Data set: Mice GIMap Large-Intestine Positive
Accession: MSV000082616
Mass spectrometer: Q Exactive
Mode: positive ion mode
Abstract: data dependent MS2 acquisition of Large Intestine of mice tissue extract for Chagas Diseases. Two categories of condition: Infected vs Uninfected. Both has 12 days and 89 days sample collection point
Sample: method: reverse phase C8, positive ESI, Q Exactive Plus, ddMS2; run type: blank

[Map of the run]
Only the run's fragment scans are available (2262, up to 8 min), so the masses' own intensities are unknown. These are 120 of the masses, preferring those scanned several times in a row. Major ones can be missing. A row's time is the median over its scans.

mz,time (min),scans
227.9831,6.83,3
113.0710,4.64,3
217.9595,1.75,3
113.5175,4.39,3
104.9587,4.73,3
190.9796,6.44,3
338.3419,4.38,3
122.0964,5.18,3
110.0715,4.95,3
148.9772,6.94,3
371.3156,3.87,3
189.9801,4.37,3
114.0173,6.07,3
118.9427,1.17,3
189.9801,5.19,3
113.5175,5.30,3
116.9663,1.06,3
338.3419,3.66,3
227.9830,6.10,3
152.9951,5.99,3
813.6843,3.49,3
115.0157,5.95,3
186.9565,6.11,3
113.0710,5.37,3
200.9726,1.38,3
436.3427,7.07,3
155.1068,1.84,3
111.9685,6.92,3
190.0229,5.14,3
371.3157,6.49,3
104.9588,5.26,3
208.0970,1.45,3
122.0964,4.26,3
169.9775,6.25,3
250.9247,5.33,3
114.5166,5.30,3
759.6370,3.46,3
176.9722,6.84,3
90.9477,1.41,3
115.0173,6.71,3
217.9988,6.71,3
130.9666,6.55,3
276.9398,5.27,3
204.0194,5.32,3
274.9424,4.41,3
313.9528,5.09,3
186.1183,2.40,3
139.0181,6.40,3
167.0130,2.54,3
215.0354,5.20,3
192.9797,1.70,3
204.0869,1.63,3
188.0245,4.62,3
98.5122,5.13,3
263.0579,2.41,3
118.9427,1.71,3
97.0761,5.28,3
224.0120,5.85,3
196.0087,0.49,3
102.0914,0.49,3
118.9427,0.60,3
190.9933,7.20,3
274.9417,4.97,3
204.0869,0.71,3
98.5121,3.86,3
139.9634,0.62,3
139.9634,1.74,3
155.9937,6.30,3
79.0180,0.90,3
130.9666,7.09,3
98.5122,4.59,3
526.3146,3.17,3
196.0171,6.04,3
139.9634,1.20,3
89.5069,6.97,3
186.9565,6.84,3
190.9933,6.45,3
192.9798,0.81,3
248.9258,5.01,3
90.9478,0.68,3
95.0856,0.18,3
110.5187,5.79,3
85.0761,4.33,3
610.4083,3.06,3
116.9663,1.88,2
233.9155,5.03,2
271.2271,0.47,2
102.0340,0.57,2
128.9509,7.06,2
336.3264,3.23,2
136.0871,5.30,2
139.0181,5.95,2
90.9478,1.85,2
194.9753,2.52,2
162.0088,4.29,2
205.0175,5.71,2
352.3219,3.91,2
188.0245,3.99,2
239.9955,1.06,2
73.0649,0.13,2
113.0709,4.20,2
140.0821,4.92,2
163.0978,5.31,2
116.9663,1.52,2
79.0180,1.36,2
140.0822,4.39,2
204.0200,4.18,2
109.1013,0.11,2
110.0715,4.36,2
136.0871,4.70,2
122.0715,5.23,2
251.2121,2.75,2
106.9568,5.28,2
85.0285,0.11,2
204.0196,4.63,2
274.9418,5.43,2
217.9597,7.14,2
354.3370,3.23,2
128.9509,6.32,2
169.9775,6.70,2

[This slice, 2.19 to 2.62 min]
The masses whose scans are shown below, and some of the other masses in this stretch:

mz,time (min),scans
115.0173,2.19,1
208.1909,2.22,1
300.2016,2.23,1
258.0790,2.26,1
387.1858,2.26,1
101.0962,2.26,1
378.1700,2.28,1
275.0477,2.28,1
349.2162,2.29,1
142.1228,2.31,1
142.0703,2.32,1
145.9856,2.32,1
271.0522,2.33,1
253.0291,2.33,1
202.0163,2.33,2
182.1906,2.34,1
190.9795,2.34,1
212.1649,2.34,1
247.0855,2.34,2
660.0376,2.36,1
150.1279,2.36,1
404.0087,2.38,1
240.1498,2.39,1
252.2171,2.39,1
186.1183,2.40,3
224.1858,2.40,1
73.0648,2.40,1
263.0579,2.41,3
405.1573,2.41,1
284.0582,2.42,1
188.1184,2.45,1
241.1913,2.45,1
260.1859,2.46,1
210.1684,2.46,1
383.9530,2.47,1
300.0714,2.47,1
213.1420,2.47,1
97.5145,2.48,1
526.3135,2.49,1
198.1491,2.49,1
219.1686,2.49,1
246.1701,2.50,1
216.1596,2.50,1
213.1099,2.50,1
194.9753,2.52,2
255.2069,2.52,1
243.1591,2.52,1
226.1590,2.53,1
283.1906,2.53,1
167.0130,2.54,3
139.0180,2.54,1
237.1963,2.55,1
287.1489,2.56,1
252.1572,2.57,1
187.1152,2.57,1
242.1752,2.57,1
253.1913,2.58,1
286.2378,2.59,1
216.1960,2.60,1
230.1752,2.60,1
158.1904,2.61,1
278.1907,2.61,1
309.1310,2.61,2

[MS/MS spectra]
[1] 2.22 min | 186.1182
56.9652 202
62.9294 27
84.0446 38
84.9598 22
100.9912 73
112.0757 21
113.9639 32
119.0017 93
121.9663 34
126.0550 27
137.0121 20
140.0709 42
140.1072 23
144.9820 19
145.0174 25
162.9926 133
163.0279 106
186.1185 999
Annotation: No confident formula. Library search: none.

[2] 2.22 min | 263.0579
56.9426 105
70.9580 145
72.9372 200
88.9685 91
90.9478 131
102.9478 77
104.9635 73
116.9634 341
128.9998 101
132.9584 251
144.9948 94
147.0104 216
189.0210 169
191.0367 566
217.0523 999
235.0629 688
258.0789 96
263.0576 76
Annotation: Probably not a sample metabolite as such: iron adduct ion, FeC9H19O5+. (p = 0.91)

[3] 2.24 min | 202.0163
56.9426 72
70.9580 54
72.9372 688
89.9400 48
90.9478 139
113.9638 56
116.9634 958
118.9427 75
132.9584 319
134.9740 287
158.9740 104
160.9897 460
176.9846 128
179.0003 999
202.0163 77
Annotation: Likely inorganic or metal-containing ion. (p = 0.80)

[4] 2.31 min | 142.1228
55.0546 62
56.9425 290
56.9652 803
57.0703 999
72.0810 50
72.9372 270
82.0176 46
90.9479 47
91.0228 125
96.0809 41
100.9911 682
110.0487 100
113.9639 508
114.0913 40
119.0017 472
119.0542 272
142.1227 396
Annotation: Ion formula C8H16NO+; adduct and structure open. Much of the strong signal is not assigned to this ion.

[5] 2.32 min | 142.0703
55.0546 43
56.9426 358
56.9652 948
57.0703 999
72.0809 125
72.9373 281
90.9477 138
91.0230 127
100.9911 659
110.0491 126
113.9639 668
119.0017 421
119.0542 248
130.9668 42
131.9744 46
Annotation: Fragments with one fitting formula: 72.0809 C4H10N+, 57.0703 C4H9+. No confident formula. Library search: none.

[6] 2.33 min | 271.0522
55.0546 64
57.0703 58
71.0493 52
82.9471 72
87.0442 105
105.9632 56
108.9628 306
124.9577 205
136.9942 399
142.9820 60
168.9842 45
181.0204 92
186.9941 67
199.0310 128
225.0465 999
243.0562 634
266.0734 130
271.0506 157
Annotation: Losses from the precursor: CO to 243.0562, CH2O2 to 225.0465. Fragments with one fitting formula: 87.0442 C4H7O2+, 71.0493 C4H7O+, 57.0703 C4H9+, 55.0546 C4H7+. No confident formula. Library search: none.

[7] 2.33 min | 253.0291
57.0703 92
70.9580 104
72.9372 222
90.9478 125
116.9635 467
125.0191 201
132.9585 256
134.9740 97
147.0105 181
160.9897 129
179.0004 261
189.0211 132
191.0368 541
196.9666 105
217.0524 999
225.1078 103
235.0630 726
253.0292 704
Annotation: Losses from the precursor: HCl to 217.0524, C4H8 to 196.9666. No confident formula. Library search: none.

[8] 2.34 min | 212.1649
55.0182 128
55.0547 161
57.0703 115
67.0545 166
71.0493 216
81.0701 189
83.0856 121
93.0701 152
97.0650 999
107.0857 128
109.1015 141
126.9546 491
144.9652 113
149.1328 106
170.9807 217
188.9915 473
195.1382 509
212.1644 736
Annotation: Ion formula C12H22NO2+; adduct and structure open. (p = 0.98).
Peaks: 55.0182: C3H3O+ (loss of C9H19NO); 55.0547: C4H7+ (loss of C8H15NO2); 57.0703: C4H9+ (loss of C8H13NO2); 67.0545: C5H7+ (loss of C7H15NO2); 71.0493: C4H7O+ (loss of C8H15NO); 81.0701: C6H9+ (loss of C6H13NO2); 83.0856: C6H11+ (loss of C6H11NO2); 93.0701: C7H9+ (loss of C5H13NO2); 97.0650: C6H9O+ (loss of C6H13NO); 107.0857: C8H11+ (loss of C4H11NO2); 109.1015: C8H13+ (loss of C4H9NO2); 149.1328: C11H17+ (loss of CH5NO2); 195.1382: C12H19O2+ (loss of NH3); 212.1644: C12H22NO2+ precursor

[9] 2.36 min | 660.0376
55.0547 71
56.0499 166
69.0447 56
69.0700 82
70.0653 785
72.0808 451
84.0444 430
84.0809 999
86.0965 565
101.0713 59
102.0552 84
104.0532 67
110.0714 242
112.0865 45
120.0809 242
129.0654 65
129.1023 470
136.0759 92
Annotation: Fragments with one fitting formula: 136.0759 C8H10NO+, 129.1023 C6H13N2O+, 120.0809 C8H10N+, 110.0714 C5H8N3+, 102.0552 C4H8NO2+, 101.0713 C4H9N2O+, 86.0965 C5H12N+, 84.0809 C5H10N+, 84.0444 C4H6NO+, 72.0808 C4H10N+, 70.0653 C4H8N+, 69.0700 C5H9+, 69.0447 C3H5N2+, 56.0499 C3H6N+, 55.0547 C4H7+. Commonly read as 120.0809 (phenylalanine immonium), 110.0714 (histidine immonium), 86.0965 (leucine or isoleucine immonium), though other structures fit. No confident formula. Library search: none.

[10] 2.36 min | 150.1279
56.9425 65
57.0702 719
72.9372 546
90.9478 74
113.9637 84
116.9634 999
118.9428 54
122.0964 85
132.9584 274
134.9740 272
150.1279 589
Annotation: Best ion formula, uncertain: C10H16N+. Much of the strong signal is not assigned to this ion.

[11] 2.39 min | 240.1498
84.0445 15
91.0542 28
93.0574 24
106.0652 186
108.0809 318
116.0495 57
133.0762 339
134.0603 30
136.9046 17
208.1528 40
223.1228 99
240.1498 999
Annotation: Ditolylguanidine, C15H17N3, [M+H]+, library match (level 2). SMILES Cc1ccccc1N=C(N)Nc1ccccc1C. Compound class: Benzenoids > Benzene and substituted derivatives.
Peaks: 91.0542: C7H7+ (loss of C8H11N3); 106.0652: C7H8N+ (loss of C8H10N2); 108.0809: C7H10N+ (loss of C8H8N2); 116.0495: C8H6N+ (loss of C7H12N2); 133.0762: C8H9N2+ (loss of C7H9N); 223.1228: C15H15N2+ (loss of NH3); 240.1498: C15H18N3+ precursor

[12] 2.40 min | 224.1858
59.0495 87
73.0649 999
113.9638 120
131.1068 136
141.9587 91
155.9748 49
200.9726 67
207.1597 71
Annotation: C10H26NO4+; most likely C10H22O4 as [M+NH4]+. No structure assigned. (p = 0.97). Class: Organooxygen compounds.
Peaks: 59.0495: C3H7O+; 73.0649: C4H9O+; 131.1068: C7H15O2+; 207.1597: C10H23O4+ (loss of NH3)
Possible structures for C10H22O4 [M+NH4]+ (probability): 0.24 COCC(C)OCC(C)OCC(C)O; 0.04 1-[2-(2-methoxypropoxy)propoxy]propan-2-ol, COC(C)COC(C)COCC(C)O; 0.72 other

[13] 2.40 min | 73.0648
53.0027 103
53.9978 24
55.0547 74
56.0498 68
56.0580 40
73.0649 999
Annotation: Best ion formula, uncertain: C4H9O+. May be an in-source fragment.

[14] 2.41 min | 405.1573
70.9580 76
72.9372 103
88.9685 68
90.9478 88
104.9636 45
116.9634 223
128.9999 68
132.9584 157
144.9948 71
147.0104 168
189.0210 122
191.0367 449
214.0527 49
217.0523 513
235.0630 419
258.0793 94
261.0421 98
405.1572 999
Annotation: Probably not a sample metabolite as such: iron adduct ion, FeC17H33O7+. (p = 0.82)

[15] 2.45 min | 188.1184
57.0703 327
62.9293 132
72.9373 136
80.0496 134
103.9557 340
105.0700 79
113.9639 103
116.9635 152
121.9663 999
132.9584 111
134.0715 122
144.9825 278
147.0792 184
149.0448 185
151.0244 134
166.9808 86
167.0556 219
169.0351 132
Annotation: Fragments with one fitting formula: 134.0715 C7H8N3+, 105.0700 C8H9+, 80.0496 C5H6N+. No confident formula. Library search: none.

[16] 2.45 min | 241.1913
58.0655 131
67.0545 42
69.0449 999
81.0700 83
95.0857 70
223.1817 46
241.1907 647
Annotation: Ion formula C13H25N2O2+; adduct and structure open. (p = 0.98).
Peaks: 58.0655: C3H8N+ (loss of C10H17NO2); 67.0545: C5H7+ (loss of C8H18N2O2); 69.0449: C3H5N2+ (loss of C10H20O2); 81.0700: C6H9+ (loss of C7H16N2O2); 95.0857: C7H11+ (loss of C6H14N2O2); 223.1817: C13H23N2O+ (loss of H2O); 241.1907: C13H25N2O2+ precursor

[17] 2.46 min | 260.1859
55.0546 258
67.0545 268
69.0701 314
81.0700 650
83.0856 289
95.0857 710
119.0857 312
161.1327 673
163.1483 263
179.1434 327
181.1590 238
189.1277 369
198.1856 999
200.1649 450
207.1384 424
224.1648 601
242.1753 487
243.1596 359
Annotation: Ion formula C13H26NO4+; adduct and structure open. (p = 0.99).
Peaks: 55.0546: C4H7+; 67.0545: C5H7+ (loss of C8H19NO4); 69.0701: C5H9+ (loss of C8H17NO4); 81.0700: C6H9+ (loss of C7H17NO4); 83.0856: C6H11+ (loss of C7H15NO4); 95.0857: C7H11+ (loss of C6H15NO4); 119.0857: C9H11+; 161.1327: C12H17+; 163.1483: C12H19+; 179.1434: C12H19O+; 181.1590: C12H21O+ (loss of CH5NO3); 189.1277: C13H17O+; 198.1856: C12H24NO+ (loss of CH2O3); 200.1649: C11H22NO2+ (loss of C2H4O2); 207.1384: C13H19O2+ (loss of 2 H2O + NH3); 224.1648: C13H22NO2+ (loss of 2 H2O); 242.1753: C13H24NO3+ (loss of H2O); 243.1596: C13H23O4+ (loss of NH3)

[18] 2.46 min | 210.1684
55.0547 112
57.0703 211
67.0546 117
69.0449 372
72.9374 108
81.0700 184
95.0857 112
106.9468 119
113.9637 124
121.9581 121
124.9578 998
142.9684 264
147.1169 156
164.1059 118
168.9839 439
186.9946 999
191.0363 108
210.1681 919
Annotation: No confident formula. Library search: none.

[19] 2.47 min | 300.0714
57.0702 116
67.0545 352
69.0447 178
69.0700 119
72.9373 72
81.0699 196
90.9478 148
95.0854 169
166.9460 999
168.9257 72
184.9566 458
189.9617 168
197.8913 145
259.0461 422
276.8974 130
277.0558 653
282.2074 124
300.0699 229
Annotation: Fragments with one fitting formula: 95.0854 C7H11+, 81.0699 C6H9+, 69.0700 C5H9+, 69.0447 C3H5N2+, 67.0545 C5H7+, 57.0702 C4H9+. No confident formula. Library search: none.

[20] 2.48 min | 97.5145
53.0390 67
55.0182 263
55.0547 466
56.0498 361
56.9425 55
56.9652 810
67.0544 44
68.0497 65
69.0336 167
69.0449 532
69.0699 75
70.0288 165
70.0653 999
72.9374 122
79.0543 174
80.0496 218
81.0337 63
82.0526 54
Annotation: No confident formula. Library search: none.

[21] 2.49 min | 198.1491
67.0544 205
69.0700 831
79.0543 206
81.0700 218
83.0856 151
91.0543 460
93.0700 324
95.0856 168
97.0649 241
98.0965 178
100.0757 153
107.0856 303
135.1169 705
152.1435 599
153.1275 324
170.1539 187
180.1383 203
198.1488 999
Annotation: Ion formula C11H20NO2+; adduct and structure open. (p = 1.00).
Peaks: 67.0544: C5H7+ (loss of C6H13NO2); 69.0700: C5H9+ (loss of C6H11NO2); 79.0543: C6H7+ (loss of C5H13NO2); 81.0700: C6H9+ (loss of C5H11NO2); 83.0856: C6H11+ (loss of C5H9NO2); 91.0543: C7H7+; 93.0700: C7H9+ (loss of C4H11NO2); 95.0856: C7H11+ (loss of C4H9NO2); 97.0649: C6H9O+ (loss of C5H11NO); 98.0965: C6H12N+ (loss of C5H8O2); 100.0757: C5H10NO+ (loss of C6H10O); 107.0856: C8H11+ (loss of C3H9NO2); 135.1169: C10H15+ (loss of CH5NO2); 152.1435: C10H18N+ (loss of CH2O2); 153.1275: C10H17O+ (loss of CH3NO); 170.1539: C10H20NO+ (loss of CO); 180.1383: C11H18NO+ (loss of H2O); 198.1488: C11H20NO2+ precursor

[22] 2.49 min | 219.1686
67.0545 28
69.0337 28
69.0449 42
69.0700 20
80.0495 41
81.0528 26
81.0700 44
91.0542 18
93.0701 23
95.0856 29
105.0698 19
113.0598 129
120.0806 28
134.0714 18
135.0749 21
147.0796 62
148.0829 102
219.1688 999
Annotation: Fragments with one fitting formula: 69.0700 C5H9+. No confident formula. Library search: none.

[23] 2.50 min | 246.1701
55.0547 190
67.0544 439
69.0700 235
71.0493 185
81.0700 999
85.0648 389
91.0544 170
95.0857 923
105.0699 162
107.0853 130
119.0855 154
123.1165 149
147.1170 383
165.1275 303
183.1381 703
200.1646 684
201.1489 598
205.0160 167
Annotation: Ion formula C12H24NO4+; adduct and structure open. (p = 0.99).
Peaks: 55.0547: C4H7+ (loss of C8H17NO4); 67.0544: C5H7+ (loss of C7H17NO4); 69.0700: C5H9+ (loss of C7H15NO4); 71.0493: C4H7O+ (loss of C8H17NO3); 81.0700: C6H9+ (loss of C6H15NO4); 85.0648: C5H9O+ (loss of C7H15NO3); 91.0544: C7H7+; 95.0857: C7H11+ (loss of C5H13NO4); 105.0699: C8H9+; 107.0853: C8H11+; 119.0855: C9H11+; 123.1165: C9H15+ (loss of C3H9NO4); 147.1170: C11H15+; 165.1275: C11H17O+; 183.1381: C11H19O2+ (loss of CH5NO2); 200.1646: C11H22NO2+ (loss of CH2O2); 201.1489: C11H21O3+ (loss of CH3NO)

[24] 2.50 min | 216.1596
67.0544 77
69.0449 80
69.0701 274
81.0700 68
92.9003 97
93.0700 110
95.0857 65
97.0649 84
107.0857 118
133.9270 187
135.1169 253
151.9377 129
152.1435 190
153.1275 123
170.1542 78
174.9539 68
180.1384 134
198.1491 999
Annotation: C11H22NO3+; most likely C11H21NO3 as [M+H]+. No structure assigned. (p = 0.95).
Peaks: 67.0544: C5H7+ (loss of C6H15NO3); 69.0701: C5H9+ (loss of C6H13NO3); 81.0700: C6H9+ (loss of C5H13NO3); 93.0700: C7H9+; 95.0857: C7H11+ (loss of C4H11NO3); 97.0649: C6H9O+ (loss of C5H13NO2); 107.0857: C8H11+; 135.1169: C10H15+; 152.1435: C10H18N+ (loss of CH2O2 + H2O); 153.1275: C10H17O+ (loss of CH5NO2); 170.1542: C10H20NO+ (loss of CH2O2); 180.1384: C11H18NO+ (loss of 2 H2O); 198.1491: C11H20NO2+ (loss of H2O)
Possible structures for C11H21NO3 [M+H]+ (probability): 0.19 11-amino-11-oxoundecanoic acid, NC(=O)CCCCCCCCCC(=O)O (in silico); 0.03 11-amino-2-oxoundecanoic acid, NCCCCCCCCCC(=O)C(=O)O; 0.78 other

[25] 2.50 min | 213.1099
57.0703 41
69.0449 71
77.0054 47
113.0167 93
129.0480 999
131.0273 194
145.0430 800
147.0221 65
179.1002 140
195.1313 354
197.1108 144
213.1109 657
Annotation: Best ion formula, uncertain: C9H18NaO4+. This ion alone may not settle the call.

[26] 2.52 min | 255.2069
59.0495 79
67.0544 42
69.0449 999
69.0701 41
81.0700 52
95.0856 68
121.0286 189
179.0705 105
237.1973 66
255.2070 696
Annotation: Ion formula C14H27N2O2+; adduct and structure open. (p = 0.98).
Peaks: 59.0495: C3H7O+ (loss of C11H20N2O); 67.0544: C5H7+ (loss of C9H20N2O2); 69.0449: C3H5N2+ (loss of C11H22O2); 69.0701: C5H9+ (loss of C9H18N2O2); 81.0700: C6H9+ (loss of C8H18N2O2); 95.0856: C7H11+ (loss of C7H16N2O2); 121.0286: C7H5O2+; 237.1973: C14H25N2O+ (loss of H2O); 255.2070: C14H27N2O2+ precursor

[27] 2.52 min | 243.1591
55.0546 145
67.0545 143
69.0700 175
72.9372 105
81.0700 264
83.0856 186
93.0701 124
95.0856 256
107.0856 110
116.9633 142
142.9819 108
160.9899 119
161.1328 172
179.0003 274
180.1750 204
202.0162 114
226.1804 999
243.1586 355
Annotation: Ion formula C13H23O4+; adduct and structure open.

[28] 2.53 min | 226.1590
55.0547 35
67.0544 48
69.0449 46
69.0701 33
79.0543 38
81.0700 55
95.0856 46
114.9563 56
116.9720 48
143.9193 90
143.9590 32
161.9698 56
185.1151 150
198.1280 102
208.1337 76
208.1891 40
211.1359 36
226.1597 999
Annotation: Losses from the precursor: C2H4 to 198.1280. Fragments with one fitting formula: 95.0856 C7H11+, 81.0700 C6H9+, 79.0543 C6H7+, 69.0701 C5H9+, 67.0544 C5H7+, 55.0547 C4H7+. No confident formula. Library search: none.

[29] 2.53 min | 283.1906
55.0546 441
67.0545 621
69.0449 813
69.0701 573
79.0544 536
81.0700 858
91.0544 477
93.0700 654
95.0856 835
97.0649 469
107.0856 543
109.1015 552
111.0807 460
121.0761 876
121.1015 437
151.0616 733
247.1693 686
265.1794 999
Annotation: Losses from the precursor: H2O to 265.1794, 2 H2O to 247.1693. Fragments with one fitting formula: 121.1015 C9H13+, 121.0761 C7H9N2+, 111.0807 C7H11O+, 109.1015 C8H13+, 107.0856 C8H11+, 97.0649 C6H9O+, 95.0856 C7H11+, 93.0700 C7H9+, 91.0544 C7H7+, 81.0700 C6H9+, 79.0544 C6H7+, 69.0701 C5H9+, 69.0449 C3H5N2+, 67.0545 C5H7+, 55.0546 C4H7+. Commonly read as 91.0544 (benzyl or tropylium), though other structures fit. No confident formula. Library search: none.

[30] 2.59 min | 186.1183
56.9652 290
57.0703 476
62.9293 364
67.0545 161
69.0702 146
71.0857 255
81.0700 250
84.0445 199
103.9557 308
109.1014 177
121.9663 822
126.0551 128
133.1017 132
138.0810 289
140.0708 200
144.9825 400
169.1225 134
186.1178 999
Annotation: Fragments with one fitting formula: 109.1014 C8H13+. No confident formula. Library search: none.

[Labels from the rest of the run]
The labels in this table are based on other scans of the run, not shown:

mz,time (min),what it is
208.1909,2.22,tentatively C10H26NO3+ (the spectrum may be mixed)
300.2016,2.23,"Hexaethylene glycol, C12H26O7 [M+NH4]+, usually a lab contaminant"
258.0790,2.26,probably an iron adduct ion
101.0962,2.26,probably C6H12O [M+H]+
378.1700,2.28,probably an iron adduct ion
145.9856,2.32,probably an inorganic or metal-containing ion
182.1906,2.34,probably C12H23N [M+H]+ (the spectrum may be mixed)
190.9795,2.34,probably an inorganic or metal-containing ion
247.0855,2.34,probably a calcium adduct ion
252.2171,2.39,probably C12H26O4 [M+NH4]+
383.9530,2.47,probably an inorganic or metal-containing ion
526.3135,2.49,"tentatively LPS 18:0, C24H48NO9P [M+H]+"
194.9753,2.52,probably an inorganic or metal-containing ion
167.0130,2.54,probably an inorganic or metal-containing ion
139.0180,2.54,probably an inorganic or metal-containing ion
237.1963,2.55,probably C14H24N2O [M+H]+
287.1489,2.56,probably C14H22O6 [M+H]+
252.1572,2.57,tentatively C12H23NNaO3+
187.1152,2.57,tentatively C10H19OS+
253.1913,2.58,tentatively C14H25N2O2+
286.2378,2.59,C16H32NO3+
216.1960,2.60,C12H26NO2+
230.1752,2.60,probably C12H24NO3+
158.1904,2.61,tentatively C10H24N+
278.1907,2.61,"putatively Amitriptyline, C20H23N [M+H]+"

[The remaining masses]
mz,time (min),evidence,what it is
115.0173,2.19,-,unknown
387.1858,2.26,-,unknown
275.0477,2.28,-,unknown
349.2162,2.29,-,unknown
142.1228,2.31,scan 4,probably C8H16NO+ (the spectrum may be mixed)
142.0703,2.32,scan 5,unknown
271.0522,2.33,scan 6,unknown
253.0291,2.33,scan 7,unknown
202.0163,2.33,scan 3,probably an inorganic or metal-containing ion
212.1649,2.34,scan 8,C12H22NO2+
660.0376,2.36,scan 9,unknown
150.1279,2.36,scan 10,tentatively C10H16N+ (the spectrum may be mixed)
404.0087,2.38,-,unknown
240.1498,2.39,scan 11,"putatively Ditolylguanidine, C15H17N3 [M+H]+, usually a lab contaminant"
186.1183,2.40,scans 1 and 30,unknown
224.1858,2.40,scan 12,probably C10H22O4 [M+NH4]+
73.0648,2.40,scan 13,tentatively C4H9O+
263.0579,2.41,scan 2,probably an iron adduct ion
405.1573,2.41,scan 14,probably an iron adduct ion
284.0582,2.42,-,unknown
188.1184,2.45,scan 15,unknown
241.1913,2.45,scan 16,C13H25N2O2+
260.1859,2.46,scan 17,C13H26NO4+
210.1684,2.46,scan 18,unknown
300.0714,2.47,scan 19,unknown
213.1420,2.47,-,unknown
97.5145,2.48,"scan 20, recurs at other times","unknown (perhaps background, or a peak's tail)"
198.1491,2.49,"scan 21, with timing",probably [M+H-H2O]+ of the molecule that gives 216.1596 (C11H21NO3)
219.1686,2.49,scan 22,unknown
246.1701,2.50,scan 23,C12H24NO4+
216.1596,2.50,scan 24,probably C11H21NO3 [M+H]+
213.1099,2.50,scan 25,tentatively C9H18NaO4+
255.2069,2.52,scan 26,C14H27N2O2+
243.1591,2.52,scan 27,probably C13H23O4+
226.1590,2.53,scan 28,unknown
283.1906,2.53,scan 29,unknown
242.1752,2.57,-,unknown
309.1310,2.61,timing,probably [M+Na]+ of the molecule that gives 287.1489 (C14H22O6)

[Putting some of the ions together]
- At 2.50 min, 2 masses probably come from one molecule, C11H21NO3: 216.1596 [M+H]+ and 198.1491 [M+H-H2O]+.
- At 2.56 min, 2 masses probably come from one molecule, C14H22O6: 287.1489 [M+H]+ and 309.1310 [M+Na]+.